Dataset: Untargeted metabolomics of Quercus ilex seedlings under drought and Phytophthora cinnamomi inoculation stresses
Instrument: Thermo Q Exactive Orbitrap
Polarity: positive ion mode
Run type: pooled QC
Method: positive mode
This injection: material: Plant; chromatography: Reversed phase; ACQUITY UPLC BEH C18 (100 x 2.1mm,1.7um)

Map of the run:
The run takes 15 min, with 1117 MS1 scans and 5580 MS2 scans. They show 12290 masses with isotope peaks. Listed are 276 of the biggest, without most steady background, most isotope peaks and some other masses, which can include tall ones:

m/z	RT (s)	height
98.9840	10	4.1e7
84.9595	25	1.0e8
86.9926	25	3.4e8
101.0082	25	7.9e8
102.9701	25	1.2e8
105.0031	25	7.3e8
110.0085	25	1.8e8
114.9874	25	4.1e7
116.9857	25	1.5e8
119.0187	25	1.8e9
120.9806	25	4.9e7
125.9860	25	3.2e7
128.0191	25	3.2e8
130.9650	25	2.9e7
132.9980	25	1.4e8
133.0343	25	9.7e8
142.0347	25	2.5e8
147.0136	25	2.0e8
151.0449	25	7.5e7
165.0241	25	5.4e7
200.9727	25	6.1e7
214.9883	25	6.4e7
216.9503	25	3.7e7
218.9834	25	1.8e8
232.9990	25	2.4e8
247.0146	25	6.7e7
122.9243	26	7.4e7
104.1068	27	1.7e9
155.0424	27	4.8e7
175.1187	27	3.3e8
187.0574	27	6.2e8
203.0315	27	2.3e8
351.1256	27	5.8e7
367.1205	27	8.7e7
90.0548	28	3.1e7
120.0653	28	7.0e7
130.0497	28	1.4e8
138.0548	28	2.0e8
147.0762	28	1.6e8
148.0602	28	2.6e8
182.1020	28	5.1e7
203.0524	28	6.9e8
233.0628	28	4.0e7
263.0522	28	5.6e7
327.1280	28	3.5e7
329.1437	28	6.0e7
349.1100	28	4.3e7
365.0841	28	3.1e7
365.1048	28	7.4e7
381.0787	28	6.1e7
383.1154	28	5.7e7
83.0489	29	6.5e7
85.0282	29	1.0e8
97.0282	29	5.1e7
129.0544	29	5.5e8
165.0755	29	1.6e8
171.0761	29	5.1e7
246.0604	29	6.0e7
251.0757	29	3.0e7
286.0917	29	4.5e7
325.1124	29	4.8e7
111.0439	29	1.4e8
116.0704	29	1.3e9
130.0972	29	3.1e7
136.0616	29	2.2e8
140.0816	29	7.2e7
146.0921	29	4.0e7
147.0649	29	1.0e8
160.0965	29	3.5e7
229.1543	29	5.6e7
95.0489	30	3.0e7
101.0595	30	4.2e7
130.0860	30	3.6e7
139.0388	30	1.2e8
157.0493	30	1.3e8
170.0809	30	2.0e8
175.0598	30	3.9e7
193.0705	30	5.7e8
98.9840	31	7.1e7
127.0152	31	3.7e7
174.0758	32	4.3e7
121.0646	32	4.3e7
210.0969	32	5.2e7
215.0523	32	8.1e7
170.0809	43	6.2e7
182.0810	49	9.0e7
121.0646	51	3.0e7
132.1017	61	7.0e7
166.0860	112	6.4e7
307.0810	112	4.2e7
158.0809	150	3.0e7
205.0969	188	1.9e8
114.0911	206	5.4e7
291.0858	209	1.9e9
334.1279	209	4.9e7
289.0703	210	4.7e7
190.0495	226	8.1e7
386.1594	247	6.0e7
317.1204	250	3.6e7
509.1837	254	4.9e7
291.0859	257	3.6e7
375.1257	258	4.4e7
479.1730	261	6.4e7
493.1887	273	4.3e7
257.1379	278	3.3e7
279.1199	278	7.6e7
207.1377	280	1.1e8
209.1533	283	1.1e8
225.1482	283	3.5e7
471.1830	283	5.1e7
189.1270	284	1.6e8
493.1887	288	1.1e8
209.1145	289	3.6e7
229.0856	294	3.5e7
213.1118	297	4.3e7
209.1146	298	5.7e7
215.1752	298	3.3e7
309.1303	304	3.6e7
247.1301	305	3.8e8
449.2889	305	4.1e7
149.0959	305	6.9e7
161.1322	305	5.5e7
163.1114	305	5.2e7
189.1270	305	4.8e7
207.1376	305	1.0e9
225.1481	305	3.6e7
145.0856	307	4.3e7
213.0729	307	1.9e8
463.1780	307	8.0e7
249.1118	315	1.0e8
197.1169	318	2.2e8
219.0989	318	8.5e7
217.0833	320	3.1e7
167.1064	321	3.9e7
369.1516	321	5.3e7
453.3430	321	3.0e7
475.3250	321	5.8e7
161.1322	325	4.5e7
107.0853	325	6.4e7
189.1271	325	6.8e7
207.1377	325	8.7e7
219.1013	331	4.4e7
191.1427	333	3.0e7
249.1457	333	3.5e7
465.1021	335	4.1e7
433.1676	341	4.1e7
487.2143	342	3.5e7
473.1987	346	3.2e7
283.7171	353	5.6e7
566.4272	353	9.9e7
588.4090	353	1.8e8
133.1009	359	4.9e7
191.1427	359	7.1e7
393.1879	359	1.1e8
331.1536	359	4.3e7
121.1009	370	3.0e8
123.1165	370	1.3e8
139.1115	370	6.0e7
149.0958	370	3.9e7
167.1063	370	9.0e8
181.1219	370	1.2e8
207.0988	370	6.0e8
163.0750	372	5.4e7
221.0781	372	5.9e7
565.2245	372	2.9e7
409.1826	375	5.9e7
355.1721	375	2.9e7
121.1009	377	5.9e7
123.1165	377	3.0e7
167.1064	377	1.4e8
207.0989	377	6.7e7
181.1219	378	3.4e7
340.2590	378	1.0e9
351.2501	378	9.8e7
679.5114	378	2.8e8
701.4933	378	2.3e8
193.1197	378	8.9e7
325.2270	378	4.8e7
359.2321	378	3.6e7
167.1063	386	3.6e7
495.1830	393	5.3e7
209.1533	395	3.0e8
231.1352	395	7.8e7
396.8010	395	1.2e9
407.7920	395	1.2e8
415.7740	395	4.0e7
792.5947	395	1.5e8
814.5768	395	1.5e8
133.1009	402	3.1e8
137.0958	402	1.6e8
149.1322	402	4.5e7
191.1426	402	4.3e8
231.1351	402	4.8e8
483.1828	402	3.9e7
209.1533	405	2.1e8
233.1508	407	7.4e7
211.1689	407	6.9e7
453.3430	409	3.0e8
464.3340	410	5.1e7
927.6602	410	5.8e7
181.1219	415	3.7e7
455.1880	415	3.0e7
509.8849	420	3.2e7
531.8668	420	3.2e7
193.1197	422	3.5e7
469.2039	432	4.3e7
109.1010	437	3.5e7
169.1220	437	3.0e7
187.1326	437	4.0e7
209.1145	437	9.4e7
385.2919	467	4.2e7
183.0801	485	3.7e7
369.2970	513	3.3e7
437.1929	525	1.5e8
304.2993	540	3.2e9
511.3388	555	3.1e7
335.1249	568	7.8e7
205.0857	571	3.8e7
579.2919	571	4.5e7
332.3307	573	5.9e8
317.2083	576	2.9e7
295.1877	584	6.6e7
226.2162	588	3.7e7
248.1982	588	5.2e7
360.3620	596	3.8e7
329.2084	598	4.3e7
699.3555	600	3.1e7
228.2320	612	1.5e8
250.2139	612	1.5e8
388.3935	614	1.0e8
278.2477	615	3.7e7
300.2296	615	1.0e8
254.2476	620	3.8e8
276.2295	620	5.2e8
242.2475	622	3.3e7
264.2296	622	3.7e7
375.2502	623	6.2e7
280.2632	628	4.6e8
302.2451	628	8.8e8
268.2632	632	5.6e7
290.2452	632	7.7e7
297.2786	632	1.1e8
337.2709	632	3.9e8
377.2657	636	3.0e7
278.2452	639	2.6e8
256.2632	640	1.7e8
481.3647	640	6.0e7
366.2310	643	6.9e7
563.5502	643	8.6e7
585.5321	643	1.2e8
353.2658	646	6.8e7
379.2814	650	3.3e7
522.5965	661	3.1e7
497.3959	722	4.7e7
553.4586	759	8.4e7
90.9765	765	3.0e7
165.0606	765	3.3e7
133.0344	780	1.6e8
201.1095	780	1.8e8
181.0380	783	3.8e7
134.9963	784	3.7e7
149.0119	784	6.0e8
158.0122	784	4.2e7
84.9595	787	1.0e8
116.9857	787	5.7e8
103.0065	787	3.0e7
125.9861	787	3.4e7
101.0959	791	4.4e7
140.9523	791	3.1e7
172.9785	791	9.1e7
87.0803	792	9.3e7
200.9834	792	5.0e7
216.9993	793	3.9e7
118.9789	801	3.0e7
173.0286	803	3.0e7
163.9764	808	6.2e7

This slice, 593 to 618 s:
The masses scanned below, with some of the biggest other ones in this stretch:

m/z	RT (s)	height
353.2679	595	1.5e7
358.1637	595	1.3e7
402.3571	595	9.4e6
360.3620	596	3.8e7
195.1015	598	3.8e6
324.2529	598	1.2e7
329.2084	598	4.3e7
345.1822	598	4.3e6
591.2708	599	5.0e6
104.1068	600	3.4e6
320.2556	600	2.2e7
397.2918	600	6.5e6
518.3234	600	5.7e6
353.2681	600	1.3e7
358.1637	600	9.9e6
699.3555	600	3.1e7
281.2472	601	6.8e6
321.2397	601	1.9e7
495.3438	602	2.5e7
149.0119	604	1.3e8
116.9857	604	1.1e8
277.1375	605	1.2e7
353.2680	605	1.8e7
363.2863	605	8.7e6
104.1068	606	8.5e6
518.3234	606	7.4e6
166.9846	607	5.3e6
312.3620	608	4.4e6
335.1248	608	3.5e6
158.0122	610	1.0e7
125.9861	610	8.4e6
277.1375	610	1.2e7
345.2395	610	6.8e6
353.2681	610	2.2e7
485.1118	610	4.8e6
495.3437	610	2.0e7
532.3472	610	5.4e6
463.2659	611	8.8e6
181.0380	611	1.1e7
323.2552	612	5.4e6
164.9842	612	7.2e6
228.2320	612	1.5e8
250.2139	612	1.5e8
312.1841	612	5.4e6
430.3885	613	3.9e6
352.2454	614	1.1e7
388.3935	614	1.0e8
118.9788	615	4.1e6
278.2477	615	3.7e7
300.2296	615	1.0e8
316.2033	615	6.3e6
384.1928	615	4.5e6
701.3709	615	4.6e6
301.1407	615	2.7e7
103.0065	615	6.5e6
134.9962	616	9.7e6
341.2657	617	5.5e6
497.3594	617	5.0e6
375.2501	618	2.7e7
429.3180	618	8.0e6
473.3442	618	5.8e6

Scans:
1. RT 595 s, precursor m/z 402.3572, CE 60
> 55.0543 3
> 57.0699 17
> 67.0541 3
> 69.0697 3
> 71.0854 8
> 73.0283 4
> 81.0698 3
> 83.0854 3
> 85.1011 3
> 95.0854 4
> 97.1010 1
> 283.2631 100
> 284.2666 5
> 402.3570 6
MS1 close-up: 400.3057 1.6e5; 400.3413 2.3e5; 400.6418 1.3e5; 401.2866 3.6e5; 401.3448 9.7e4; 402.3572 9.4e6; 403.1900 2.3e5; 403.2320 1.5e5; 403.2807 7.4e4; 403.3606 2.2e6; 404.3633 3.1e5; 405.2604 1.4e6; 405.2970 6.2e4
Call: The ion is C23H48NO4+. (p = 0.99).
Peak assignments: m/z 402.3570 C23H48NO4+ precursor; m/z 283.2631 C18H35O2+; m/z 71.0854 C5H11+; m/z 57.0699 C4H9+

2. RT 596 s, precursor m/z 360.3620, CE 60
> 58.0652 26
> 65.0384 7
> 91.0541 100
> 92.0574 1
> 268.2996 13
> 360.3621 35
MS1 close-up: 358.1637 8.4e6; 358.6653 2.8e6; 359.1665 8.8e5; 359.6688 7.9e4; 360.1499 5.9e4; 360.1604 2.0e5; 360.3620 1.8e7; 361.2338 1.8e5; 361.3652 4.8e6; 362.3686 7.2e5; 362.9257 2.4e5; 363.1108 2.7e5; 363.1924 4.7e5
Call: The ion is C25H46N+. (p = 1.00). Likely class: Benzene and substituted derivatives.
Peak assignments: m/z 360.3621 C25H46N+ precursor; m/z 268.2996 C18H38N+; m/z 91.0541 C7H7+; m/z 65.0384 C5H5+; m/z 58.0652 C3H8N+

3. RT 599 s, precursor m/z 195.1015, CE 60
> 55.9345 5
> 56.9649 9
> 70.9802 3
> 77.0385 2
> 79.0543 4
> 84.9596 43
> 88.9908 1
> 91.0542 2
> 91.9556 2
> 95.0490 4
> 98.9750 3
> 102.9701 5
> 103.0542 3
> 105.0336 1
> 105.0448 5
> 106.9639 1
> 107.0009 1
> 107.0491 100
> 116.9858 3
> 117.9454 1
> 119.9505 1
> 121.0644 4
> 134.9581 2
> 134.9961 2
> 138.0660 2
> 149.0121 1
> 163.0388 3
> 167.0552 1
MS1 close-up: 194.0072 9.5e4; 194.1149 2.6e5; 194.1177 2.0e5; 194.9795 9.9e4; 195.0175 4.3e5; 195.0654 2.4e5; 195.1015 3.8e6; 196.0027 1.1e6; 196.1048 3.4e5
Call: C11H15O3+; most likely C11H14O3 as [M+H]+. No structure assigned. (p = 0.94).
Peak assignments: m/z 121.0644 C8H9O+; m/z 107.0491 C7H7O+; m/z 95.0490 C6H7O+
Possible structures for C11H14O3 [M+H]+ (probability): Ethyl 3-(4-hydroxyphenyl)propanoate, CCOC(=O)CCc1ccc(O)cc1: 0.16; none of these: 0.84

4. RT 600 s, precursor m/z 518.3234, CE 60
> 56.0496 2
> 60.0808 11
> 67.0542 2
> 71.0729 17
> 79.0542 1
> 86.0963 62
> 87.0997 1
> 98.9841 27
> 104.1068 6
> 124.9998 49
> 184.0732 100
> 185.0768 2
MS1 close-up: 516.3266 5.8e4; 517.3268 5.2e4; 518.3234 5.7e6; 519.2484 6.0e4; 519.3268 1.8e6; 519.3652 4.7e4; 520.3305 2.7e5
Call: Lipid: LPC 18:3 (C26H48NO7P, [M+H]+). The chain is known only by its carbons and double bonds.
Peak assignments: m/z 184.0732 C5H15NO4P+; m/z 124.9998 C2H6O4P+; m/z 104.1068 C5H14NO+; m/z 98.9841 H4O4P+; m/z 86.0963 C5H12N+; m/z 60.0808 C3H10N+

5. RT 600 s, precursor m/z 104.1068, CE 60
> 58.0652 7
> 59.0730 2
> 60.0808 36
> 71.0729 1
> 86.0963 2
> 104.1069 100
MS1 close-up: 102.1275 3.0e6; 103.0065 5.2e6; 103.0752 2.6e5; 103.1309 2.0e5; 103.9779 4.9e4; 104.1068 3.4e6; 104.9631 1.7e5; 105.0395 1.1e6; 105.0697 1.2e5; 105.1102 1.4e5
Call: The ion is C5H14NO+. May be an in-source fragment. (p = 1.00).
Peak assignments: m/z 104.1069 C5H14NO+ precursor; m/z 86.0963 C5H12N+; m/z 60.0808 C3H10N+; m/z 58.0652 C3H8N+

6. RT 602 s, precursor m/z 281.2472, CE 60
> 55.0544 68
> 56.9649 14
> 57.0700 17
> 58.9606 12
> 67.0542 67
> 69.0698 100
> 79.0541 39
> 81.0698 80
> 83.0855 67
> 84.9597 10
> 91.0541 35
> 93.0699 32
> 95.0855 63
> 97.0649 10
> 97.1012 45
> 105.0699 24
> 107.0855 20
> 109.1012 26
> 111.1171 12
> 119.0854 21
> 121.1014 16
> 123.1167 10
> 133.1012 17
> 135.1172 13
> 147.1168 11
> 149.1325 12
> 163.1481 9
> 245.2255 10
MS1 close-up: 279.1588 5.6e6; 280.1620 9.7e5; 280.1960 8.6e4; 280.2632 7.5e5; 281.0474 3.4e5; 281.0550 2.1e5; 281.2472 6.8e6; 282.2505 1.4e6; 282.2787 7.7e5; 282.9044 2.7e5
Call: C18H32O2, seen as [M+H]+: FA 18:2.
Peak assignments: m/z 149.1325 C11H17+; m/z 147.1168 C11H15+; m/z 135.1172 C10H15+; m/z 133.1012 C10H13+; m/z 123.1167 C9H15+; m/z 121.1014 C9H13+; m/z 119.0854 C9H11+; m/z 111.1171 C8H15+; m/z 109.1012 C8H13+; m/z 107.0855 C8H11+; m/z 105.0699 C8H9+; m/z 97.1012 C7H13+; m/z 97.0649 C6H9O+; m/z 95.0855 C7H11+; m/z 93.0699 C7H9+; m/z 91.0541 C7H7+; m/z 83.0855 C6H11+; m/z 81.0698 C6H9+; m/z 79.0541 C6H7+; m/z 69.0698 C5H9+; m/z 67.0542 C5H7+; m/z 57.0700 C4H9+; m/z 55.0544 C4H7+

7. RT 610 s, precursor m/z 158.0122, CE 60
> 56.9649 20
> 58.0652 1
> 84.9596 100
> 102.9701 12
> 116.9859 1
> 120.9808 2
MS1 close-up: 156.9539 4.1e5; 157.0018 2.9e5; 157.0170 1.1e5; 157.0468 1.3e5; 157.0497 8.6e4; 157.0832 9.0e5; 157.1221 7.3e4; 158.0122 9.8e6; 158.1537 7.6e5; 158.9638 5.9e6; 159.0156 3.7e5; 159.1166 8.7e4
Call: Likely inorganic or metal-containing ion. (p = 0.80)

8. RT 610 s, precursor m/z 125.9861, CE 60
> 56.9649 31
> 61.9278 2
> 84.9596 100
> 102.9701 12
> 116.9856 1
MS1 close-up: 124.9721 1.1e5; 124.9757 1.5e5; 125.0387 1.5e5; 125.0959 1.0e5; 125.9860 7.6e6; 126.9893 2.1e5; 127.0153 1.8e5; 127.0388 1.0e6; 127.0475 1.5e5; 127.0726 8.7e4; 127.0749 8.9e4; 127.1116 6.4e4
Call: Likely inorganic or metal-containing ion. (p = 0.65)

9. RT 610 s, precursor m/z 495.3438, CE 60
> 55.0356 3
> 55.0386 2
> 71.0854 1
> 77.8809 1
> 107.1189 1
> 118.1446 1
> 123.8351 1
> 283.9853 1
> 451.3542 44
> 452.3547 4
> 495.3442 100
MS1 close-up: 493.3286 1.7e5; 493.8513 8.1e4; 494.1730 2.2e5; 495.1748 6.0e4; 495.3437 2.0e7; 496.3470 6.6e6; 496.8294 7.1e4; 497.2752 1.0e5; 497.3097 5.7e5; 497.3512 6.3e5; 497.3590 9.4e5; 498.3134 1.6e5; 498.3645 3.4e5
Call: Tentatively Hederagenin, CC1(C)CCC2(C(=O)O)CCC3(C)C(=CCC4C5(C)CCC(O)C(C)(CO)C5CCC43C)C2C1 or a related isomer (C30H48O4, [M+Na]+). (p = 0.55).
Peak assignments: m/z 495.3442 C30H48NaO4+ precursor; m/z 451.3542 C29H48NaO2+
Possible structures for C30H48O4 [M+Na]+ (probability): Hederagenin, CC1(C)CCC2(C(=O)O)CCC3(C)C(=CCC4C5(C)CCC(O)C(C)(CO)C5CCC43C)C2C1: 0.23; Echinocystic acid, CC1(C)CCC2(C(=O)O)C(O)CC3(C)C(=CCC4C5(C)CCC(O)C(C)(C)C5CCC43C)C2C1: 0.05; Pomolic acid, CC1CCC2(C(=O)O)CCC3(C)C(=CCC4C5(C)CCC(O)C(C)(C)C5CCC43C)C2C1(C)O: 0.05; CC1(C)CCC2(C)CCC3(C(=O)O)C(=CCC4C5(C)CCC(O)C(C)(C)C5C(O)CC43C)C2C1: 0.04; none of these: 0.63

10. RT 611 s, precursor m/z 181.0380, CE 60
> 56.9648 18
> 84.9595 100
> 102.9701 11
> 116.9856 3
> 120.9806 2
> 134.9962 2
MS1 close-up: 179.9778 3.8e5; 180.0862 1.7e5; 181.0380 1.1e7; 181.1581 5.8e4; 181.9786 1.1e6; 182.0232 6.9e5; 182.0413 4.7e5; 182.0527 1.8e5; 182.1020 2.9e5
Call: Likely inorganic or metal-containing ion. (p = 0.80)

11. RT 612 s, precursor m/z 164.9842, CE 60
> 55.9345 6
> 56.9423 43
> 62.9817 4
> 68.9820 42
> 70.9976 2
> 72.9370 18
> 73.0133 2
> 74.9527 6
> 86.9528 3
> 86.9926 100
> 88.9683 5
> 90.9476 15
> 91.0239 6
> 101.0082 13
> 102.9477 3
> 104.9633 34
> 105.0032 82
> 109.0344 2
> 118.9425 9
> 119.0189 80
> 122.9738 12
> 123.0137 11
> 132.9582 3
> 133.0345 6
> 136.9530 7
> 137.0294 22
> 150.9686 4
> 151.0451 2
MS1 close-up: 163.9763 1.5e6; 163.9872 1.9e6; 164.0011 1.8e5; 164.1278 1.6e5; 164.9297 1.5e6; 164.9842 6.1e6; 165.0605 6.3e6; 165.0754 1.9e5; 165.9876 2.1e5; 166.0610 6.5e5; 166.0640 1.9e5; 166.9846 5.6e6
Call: Likely inorganic or metal-containing ion. (p = 0.80) The spectrum may be mixed.

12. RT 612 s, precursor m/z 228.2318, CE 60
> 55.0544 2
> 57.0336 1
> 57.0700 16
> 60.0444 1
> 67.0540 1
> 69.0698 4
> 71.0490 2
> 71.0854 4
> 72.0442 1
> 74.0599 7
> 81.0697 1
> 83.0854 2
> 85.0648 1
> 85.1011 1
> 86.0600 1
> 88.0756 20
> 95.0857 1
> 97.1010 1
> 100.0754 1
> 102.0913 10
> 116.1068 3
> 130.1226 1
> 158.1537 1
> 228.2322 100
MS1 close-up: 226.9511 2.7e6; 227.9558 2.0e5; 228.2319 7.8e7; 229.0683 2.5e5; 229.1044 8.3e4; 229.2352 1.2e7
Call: Tetradecanamide, CCCCCCCCCCCCCC(N)=O or a close isomer (C14H29NO, [M+H]+). (p = 0.93). Likely class: Fatty Acyls.
Peak assignments: m/z 228.2322 C14H30NO+ precursor; m/z 130.1226 C7H16NO+; m/z 116.1068 C6H14NO+; m/z 102.0913 C5H12NO+; m/z 100.0754 C5H10NO+; m/z 97.1010 C7H13+; m/z 95.0857 C7H11+; m/z 88.0756 C4H10NO+; m/z 86.0600 C4H8NO+; m/z 85.1011 C6H13+; m/z 83.0854 C6H11+; m/z 81.0697 C6H9+; m/z 74.0599 C3H8NO+; m/z 72.0442 C3H6NO+; m/z 71.0854 C5H11+; m/z 71.0490 C4H7O+; m/z 69.0698 C5H9+; m/z 67.0540 C5H7+; m/z 57.0700 C4H9+; m/z 57.0336 C3H5O+; m/z 55.0544 C4H7+

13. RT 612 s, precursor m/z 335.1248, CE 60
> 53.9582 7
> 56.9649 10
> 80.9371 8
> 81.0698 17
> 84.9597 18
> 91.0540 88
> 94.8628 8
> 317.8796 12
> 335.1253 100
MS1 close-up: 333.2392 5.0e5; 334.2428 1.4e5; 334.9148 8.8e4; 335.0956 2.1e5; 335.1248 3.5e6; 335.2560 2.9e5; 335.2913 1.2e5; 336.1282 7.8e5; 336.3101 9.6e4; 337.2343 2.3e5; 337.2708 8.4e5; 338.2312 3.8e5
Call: [M+Na]+ of C19H20O4; probably Benzyl butyl phthalate, CCCCOC(=O)c1ccccc1C(=O)OCc1ccccc1 or a near isomer. This scan alone may not settle the call. (p = 0.71).
Peak assignments: m/z 335.1253 C19H20NaO4+ precursor; m/z 91.0540 C7H7+; m/z 81.0698 C6H9+
Possible structures for C19H20O4 [M+Na]+ (probability): Benzyl butyl phthalate, CCCCOC(=O)c1ccccc1C(=O)OCc1ccccc1: 0.33; C=CCc1c2c(cc3c(=O)cc(C(=O)OCC)oc13)CCCC2: 0.03; none of these: 0.64

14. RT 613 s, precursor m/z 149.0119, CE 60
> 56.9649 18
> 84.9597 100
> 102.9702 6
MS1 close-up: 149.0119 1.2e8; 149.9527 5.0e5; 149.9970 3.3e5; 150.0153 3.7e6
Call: Likely calcium adduct ion: CaC3H9O4+. (p = 0.96)

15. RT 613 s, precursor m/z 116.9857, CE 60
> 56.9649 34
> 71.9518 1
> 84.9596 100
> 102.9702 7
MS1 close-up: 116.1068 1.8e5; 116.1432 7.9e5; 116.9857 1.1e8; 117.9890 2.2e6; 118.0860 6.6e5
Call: Likely inorganic or metal-containing ion. (p = 0.80)

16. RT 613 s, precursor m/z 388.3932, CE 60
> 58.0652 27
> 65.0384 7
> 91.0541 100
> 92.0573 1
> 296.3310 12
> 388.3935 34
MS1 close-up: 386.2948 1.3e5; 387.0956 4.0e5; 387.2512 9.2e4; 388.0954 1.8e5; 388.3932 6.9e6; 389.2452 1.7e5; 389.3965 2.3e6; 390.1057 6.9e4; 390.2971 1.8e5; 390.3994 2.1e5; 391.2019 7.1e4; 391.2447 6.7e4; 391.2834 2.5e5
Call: The ion is C27H50N+. (p = 1.00). Likely class: Benzene and substituted derivatives.
Peak assignments: m/z 388.3935 C27H50N+ precursor; m/z 296.3310 C20H42N+; m/z 91.0541 C7H7+; m/z 65.0384 C5H5+; m/z 58.0652 C3H8N+

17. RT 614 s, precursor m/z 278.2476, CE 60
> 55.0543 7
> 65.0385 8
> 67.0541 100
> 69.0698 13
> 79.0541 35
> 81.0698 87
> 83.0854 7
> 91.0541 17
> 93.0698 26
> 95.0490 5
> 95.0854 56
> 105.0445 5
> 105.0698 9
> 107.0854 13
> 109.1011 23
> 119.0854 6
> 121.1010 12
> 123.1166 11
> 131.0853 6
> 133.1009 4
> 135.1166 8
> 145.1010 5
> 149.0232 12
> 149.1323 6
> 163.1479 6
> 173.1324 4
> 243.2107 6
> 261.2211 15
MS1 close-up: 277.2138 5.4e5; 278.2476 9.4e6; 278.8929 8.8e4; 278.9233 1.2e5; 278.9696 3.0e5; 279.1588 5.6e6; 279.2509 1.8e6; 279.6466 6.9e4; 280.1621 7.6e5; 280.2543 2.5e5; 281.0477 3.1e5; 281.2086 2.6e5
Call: The ion is C18H32NO+. (p = 0.98). Likely class: Fatty Acyls.
Peak assignments: m/z 261.2211 C18H29O+; m/z 243.2107 C18H27+; m/z 163.1479 C12H19+; m/z 149.1323 C11H17+; m/z 145.1010 C11H13+; m/z 135.1166 C10H15+; m/z 133.1009 C10H13+; m/z 131.0853 C10H11+; m/z 123.1166 C9H15+; m/z 121.1010 C9H13+; m/z 119.0854 C9H11+; m/z 109.1011 C8H13+; m/z 107.0854 C8H11+; m/z 105.0698 C8H9+; m/z 95.0854 C7H11+; m/z 95.0490 C6H7O+; m/z 93.0698 C7H9+; m/z 91.0541 C7H7+; m/z 83.0854 C6H11+; m/z 81.0698 C6H9+; m/z 79.0541 C6H7+; m/z 69.0698 C5H9+; m/z 67.0541 C5H7+; m/z 65.0385 C5H5+; m/z 55.0543 C4H7+

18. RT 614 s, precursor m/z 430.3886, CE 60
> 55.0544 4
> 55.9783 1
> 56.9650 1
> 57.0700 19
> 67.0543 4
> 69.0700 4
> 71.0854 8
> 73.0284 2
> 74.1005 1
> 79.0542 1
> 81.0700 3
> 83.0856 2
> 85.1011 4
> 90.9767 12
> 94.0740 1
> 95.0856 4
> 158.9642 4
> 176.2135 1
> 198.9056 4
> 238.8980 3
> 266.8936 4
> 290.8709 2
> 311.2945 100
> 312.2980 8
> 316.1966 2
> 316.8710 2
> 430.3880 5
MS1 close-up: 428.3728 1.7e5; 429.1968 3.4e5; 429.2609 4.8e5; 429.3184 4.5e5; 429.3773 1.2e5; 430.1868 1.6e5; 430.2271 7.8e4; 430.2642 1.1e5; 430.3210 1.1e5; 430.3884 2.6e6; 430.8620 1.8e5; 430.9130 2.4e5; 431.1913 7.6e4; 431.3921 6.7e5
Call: The ion is C25H52NO4+. (p = 0.93). Likely class: Fatty Acyls.
Peak assignments: m/z 430.3880 C25H52NO4+ precursor; m/z 311.2945 C20H39O2+; m/z 95.0856 C7H11+; m/z 71.0854 C5H11+; m/z 69.0700 C5H9+; m/z 57.0700 C4H9+
Possible structures for C25H52NO4 [M]+ (probability): bis(2-hydroxyethyl)-methyl-(2-octadecanoyloxyethyl)azanium, CCCCCCCCCCCCCCCCCC(=O)OCC[N+](C)(CCO)CCO: 0.36; none of these: 0.64

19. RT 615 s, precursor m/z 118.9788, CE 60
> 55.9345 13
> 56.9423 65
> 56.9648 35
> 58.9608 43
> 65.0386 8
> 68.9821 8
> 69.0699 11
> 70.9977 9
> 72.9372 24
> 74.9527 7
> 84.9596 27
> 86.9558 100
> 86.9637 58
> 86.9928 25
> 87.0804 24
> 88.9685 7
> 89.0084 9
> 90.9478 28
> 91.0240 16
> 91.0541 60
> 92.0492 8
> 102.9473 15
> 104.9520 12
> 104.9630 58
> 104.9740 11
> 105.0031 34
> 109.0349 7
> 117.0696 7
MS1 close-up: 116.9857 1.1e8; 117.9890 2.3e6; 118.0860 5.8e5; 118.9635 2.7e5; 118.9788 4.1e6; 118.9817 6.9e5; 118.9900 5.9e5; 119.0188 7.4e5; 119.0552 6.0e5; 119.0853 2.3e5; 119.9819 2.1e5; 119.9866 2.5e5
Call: Likely inorganic or metal-containing ion. (p = 0.80)

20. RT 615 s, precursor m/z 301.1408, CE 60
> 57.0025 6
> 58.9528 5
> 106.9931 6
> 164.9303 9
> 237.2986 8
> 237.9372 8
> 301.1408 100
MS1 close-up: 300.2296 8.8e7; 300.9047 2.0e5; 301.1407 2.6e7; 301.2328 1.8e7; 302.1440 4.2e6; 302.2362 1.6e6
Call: The ion is C16H22NaO4+. Another ion of the same compound would help confirm this.

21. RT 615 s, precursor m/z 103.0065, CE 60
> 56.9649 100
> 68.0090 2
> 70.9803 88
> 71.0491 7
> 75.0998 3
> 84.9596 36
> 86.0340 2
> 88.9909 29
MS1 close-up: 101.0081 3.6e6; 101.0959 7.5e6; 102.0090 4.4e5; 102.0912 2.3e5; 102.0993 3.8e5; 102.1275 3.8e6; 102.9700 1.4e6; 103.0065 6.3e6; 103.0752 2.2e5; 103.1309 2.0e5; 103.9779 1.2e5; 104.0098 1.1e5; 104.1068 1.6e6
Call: Likely calcium adduct ion: CaC2H7O2+. (p = 0.87)

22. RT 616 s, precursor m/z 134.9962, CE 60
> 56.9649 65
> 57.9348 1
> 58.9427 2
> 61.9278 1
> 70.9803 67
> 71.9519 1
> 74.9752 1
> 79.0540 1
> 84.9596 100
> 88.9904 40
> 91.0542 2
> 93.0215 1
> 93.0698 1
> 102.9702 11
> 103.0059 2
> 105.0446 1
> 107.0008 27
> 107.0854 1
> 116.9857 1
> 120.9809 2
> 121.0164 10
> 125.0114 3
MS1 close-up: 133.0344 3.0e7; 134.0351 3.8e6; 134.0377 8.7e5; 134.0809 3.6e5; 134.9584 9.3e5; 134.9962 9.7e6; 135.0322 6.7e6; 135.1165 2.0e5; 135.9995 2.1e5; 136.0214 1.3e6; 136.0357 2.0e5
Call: Likely calcium adduct ion: CaC2H7O4+. (p = 0.78)

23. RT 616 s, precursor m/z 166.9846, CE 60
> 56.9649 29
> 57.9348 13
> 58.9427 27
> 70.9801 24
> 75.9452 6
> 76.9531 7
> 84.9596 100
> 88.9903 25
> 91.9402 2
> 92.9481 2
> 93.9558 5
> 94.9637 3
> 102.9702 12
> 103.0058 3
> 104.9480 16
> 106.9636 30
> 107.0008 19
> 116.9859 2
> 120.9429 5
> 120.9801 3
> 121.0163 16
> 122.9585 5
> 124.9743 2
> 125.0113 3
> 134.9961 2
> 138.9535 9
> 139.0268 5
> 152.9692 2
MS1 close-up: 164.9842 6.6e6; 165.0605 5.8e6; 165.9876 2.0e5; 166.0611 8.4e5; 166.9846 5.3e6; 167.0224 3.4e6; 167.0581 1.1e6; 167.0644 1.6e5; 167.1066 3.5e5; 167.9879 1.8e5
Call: Likely inorganic or metal-containing ion. (p = 0.80) The spectrum may be mixed.

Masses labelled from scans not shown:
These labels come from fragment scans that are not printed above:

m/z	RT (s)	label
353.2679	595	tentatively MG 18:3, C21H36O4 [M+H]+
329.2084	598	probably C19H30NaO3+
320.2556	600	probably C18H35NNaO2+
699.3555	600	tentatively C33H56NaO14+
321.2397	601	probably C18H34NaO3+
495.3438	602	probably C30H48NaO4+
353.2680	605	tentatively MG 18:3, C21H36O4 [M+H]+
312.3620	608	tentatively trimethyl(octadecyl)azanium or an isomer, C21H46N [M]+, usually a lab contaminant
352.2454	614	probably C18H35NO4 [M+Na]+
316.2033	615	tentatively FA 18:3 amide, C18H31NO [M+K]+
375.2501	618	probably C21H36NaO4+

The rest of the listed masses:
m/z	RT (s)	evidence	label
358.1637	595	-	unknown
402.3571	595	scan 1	C23H48NO4+
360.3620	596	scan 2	C25H46N+
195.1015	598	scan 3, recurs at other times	probably C11H14O3 [M+H]+ (perhaps background, or a peak's tail)
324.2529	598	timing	probably [M+NH4]+ of the molecule that gives 329.2084 (C19H30O3)
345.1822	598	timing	probably [M+K]+ of the molecule that gives 329.2084 (C19H30O3)
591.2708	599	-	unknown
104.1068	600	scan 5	C5H14NO+
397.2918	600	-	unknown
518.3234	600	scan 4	LPC 18:3, C26H48NO7P [M+H]+
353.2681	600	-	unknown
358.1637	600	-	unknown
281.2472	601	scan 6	putatively FA 18:2, C18H32O2 [M+H]+
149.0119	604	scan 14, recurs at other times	probably a calcium adduct ion (perhaps background, or a peak's tail)
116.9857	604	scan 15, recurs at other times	probably an inorganic or metal-containing ion (perhaps background, or a peak's tail)
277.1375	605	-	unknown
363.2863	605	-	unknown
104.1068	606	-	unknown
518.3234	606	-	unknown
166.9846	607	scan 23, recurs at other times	probably an inorganic or metal-containing ion (perhaps background, or a peak's tail)
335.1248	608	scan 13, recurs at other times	likely Benzyl butyl phthalate or an isomer, C19H20O4 [M+Na]+, usually a lab contaminant (perhaps background, or a peak's tail)
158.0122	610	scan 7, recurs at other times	probably an inorganic or metal-containing ion (perhaps background, or a peak's tail)
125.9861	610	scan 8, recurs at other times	probably an inorganic or metal-containing ion (perhaps background, or a peak's tail)
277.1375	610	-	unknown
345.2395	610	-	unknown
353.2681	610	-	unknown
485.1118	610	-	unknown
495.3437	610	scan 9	tentatively Hederagenin or an isomer, C30H48O4 [M+Na]+
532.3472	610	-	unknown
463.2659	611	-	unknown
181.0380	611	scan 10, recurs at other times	probably an inorganic or metal-containing ion (perhaps background, or a peak's tail)
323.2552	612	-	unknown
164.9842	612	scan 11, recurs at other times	probably an inorganic or metal-containing ion (perhaps background, or a peak's tail)
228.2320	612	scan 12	Tetradecanamide or an isomer, C14H29NO [M+H]+, usually a lab contaminant
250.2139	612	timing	probably [M+Na]+ of the molecule that gives 228.2320 (Tetradecanamide or an isomer), usually a lab contaminant
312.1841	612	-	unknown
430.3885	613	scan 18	C25H52NO4+
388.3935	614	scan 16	C27H50N+
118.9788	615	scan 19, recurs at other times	probably an inorganic or metal-containing ion (perhaps background, or a peak's tail)
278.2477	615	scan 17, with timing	probably [M+H]+ of the molecule that gives 316.2033 (tentatively FA 18:3 amide)
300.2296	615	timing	probably [M+Na]+ of the molecule that gives 316.2033 (tentatively FA 18:3 amide)
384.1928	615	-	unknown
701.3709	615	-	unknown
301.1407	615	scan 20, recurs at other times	probably C16H22NaO4+ (perhaps background, or a peak's tail)
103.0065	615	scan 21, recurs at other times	probably a calcium adduct ion (perhaps background, or a peak's tail)
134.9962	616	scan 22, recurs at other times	probably a calcium adduct ion (perhaps background, or a peak's tail)
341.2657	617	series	likely a PEG-type polymer or detergent, one of a series 44.026 Da apart in neutral mass
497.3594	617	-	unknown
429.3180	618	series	likely a PEG-type polymer or detergent, one of a series 44.026 Da apart in neutral mass
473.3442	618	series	likely a PEG-type polymer or detergent, one of a series 44.026 Da apart in neutral mass

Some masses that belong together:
- At 598 s, 3 masses probably come from one molecule, C19H30O3: 329.2084 [M+Na]+, 324.2529 [M+NH4]+ and 345.1822 [M+K]+.
- At 612 s, 2 masses probably come from one molecule, Tetradecanamide or an isomer (C14H29NO), usually a lab contaminant: 228.2320 [M+H]+ and 250.2139 [M+Na]+.
- At 615 s, 3 masses probably come from one molecule, tentatively FA 18:3 amide (C18H31NO): 316.2033 [M+K]+, 278.2477 [M+H]+ and 300.2296 [M+Na]+.